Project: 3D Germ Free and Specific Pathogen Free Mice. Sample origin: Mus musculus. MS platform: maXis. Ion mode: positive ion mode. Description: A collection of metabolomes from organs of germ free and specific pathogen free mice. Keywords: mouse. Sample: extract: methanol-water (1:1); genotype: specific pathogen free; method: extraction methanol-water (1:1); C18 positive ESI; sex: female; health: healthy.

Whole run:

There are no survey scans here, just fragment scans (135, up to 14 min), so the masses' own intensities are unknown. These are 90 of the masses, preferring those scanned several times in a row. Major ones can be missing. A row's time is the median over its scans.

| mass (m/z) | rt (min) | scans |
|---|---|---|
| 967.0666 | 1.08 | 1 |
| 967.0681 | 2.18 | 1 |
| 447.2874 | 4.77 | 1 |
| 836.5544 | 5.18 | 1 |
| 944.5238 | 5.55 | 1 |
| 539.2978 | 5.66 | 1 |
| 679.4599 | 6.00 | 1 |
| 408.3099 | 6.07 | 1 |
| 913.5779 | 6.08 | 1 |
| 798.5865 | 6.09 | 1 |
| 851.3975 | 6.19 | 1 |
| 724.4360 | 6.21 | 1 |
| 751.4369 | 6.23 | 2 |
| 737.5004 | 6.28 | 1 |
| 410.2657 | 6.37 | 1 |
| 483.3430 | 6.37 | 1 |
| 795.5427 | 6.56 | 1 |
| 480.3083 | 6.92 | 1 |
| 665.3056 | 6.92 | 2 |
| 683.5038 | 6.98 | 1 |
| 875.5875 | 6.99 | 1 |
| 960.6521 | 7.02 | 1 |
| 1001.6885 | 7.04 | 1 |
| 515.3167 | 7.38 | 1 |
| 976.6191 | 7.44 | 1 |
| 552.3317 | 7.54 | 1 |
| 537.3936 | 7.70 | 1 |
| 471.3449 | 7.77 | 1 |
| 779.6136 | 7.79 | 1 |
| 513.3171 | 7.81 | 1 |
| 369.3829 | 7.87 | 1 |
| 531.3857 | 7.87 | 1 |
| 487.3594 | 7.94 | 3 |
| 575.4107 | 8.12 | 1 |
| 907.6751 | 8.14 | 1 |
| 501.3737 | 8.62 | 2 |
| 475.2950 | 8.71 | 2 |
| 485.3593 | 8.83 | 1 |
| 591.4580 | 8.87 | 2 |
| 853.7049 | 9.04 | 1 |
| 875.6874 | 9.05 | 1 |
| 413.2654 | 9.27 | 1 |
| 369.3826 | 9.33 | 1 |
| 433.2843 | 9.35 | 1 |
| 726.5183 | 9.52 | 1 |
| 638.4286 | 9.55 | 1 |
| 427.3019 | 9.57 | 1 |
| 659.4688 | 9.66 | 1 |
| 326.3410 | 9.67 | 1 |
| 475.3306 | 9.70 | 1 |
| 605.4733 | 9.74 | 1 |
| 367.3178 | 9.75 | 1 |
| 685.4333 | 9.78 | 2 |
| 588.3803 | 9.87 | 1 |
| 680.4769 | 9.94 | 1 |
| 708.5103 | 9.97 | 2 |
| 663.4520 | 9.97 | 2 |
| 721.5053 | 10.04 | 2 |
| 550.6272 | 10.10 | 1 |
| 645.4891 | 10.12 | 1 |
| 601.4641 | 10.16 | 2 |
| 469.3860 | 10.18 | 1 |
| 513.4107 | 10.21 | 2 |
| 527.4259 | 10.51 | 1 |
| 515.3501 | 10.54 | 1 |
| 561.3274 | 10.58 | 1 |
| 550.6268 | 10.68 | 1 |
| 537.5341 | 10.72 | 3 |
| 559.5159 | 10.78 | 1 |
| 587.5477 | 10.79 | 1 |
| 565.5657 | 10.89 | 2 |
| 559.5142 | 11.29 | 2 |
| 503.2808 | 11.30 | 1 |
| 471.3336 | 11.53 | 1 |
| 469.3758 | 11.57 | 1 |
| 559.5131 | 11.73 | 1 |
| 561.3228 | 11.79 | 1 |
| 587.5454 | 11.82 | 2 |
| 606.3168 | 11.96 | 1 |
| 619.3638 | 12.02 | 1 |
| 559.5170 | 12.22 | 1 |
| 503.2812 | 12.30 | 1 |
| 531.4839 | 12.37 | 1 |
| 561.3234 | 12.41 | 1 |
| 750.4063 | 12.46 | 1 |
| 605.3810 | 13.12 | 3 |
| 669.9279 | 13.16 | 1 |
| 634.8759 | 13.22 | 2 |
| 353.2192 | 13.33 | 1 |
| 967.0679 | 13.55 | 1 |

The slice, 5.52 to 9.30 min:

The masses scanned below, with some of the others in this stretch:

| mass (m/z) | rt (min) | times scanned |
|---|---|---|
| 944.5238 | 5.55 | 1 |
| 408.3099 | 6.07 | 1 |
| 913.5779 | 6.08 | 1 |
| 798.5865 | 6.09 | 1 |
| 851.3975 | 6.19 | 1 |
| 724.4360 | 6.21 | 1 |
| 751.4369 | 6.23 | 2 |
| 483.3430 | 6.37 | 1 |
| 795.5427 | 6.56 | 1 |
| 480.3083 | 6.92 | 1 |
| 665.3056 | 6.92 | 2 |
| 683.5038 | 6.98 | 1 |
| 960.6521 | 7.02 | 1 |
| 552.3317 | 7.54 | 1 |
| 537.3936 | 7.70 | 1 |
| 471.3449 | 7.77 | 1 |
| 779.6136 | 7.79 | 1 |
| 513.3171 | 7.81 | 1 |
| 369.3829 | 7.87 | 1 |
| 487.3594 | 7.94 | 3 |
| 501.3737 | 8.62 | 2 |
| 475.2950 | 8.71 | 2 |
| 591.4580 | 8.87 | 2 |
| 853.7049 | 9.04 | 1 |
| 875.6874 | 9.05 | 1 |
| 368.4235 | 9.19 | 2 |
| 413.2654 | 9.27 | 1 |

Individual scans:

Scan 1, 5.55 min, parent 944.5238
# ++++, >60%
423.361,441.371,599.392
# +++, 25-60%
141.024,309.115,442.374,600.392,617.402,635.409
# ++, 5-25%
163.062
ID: Best ion formula, uncertain: C47H78NO18+.
Assigned peaks: 617.402 C36H57O8+; 599.392 C36H55O7+; 441.371 C30H49O2+; 423.361 C30H47O+; 309.115 C22H15NO+•; 163.062 C9H9NO2+•

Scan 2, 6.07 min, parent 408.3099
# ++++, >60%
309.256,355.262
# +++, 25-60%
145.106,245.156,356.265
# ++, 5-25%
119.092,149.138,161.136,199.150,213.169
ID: Tentatively 12-Ketolithocholic acid, CC(CCC(=O)O)C1CCC2C3CCC4CC(O)CCC4(C)C3CC(=O)C12C or a related isomer (C24H38O4, [M+NH4]+). Much of the strong signal is not assigned to this ion.

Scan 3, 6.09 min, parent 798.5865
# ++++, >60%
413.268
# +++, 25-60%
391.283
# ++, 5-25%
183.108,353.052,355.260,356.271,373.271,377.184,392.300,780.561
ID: Best ion formula, uncertain: C48H80NO8+. Another ion of the same compound would help confirm this.
Assigned peaks: 413.268 C26H37O4+; 392.300 C20H42NO6+; 391.283 C24H39O4+

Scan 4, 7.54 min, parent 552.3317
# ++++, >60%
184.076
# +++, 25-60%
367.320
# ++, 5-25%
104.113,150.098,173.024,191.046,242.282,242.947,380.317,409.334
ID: Best ion formula, uncertain: C26H51NO9P+. This scan alone may not settle the call.
Assigned peaks: 380.317 C23H42NO3+ (loss of C3H9O6P); 367.320 C23H43O3+ (loss of C3H8NO6P); 191.046 C7H12O4P+; 184.076 C12H10NO+

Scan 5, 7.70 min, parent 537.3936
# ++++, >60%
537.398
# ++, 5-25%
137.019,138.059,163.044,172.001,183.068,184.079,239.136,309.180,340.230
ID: Best ion formula, uncertain: C35H53O4+. This scan alone may not settle the call. Much of the strong signal is not assigned to this ion.

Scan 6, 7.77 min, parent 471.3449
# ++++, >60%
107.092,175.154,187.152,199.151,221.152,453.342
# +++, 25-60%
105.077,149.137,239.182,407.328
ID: Best ion formula, uncertain: C30H47O4+. Much of the strong signal is not assigned to this ion.

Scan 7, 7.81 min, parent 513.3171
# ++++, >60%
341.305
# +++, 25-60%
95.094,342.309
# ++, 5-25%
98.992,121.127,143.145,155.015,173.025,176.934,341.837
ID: Probably LPG 18:0, C24H49O9P, as [M+H]+.

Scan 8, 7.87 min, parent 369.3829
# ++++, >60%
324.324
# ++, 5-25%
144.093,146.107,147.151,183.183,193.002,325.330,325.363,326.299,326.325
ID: Likely formula C23H48N2O ([M+H]+, ion C23H49N2O+).
Assigned peaks: 324.324 C21H42NO+ (loss of C2H7N)
Possible structures for C23H48N2O [M+H]+ (probability): Stearamidopropyl dimethylamine, CCCCCCCCCCCCCCCCCC(=O)NCCCN(C)C, p=0.33; N-[3-(dimethylamino)propyl]-16-methylheptadecanamide, CC(C)CCCCCCCCCCCCCCC(=O)NCCCN(C)C, p=0.10; N-[1-(dimethylamino)propan-2-yl]octadecanamide, CCCCCCCCCCCCCCCCCC(=O)NC(C)CN(C)C, p=0.03; something else, p=0.54

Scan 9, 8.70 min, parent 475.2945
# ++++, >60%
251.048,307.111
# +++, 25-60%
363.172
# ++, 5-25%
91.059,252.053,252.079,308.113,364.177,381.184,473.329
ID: Best ion formula, uncertain: C28H44O4P+. This scan alone may not settle the call.

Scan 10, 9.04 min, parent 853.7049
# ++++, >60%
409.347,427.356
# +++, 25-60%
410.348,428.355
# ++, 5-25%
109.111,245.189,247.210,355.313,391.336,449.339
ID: Possibly a dimer of the ion at 427.356. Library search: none. No confident formula.

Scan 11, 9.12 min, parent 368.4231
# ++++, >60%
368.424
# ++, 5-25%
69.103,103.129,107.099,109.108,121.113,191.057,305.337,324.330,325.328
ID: Best ion formula, uncertain: C25H54N+. This scan alone may not settle the call. Much of the strong signal is not assigned to this ion.

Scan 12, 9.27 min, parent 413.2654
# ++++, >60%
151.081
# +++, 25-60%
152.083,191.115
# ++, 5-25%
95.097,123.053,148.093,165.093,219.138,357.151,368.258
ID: Best ion formula, uncertain: C24H38NaO4+. Much of the strong signal is not assigned to this ion.

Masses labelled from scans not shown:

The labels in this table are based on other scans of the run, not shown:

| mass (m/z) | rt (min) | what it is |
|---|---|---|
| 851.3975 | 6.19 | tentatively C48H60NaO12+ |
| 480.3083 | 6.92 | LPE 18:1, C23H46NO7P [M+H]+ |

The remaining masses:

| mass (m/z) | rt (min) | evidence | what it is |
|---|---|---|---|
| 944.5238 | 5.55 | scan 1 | tentatively C47H78NO18+ |
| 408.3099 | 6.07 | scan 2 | tentatively 12-Ketolithocholic acid or an isomer, C24H38O4 [M+NH4]+ (the spectrum may be mixed) |
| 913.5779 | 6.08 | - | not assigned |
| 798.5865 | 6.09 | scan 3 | tentatively C48H80NO8+ |
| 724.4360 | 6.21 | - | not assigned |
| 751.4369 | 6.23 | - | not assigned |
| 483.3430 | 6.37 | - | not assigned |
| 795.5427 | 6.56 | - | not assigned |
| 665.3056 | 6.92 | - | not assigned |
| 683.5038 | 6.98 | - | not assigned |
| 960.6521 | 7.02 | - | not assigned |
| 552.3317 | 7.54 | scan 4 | tentatively C26H51NO9P+ |
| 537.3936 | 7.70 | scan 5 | tentatively C35H53O4+ (the spectrum may be mixed) |
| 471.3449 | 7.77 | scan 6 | tentatively C30H47O4+ (the spectrum may be mixed) |
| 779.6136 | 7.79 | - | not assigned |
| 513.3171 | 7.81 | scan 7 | likely LPG 18:0, C24H49O9P [M+H]+ |
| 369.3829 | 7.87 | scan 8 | probably C23H48N2O [M+H]+ |
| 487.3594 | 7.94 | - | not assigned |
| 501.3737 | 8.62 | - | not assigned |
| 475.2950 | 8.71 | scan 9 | tentatively C28H44O4P+ |
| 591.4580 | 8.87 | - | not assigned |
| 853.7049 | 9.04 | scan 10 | not assigned |
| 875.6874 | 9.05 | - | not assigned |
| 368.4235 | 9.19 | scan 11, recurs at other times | tentatively C25H54N+ (the spectrum may be mixed) (perhaps background, or a peak's tail) |
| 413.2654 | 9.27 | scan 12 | tentatively C24H38NaO4+ (the spectrum may be mixed) |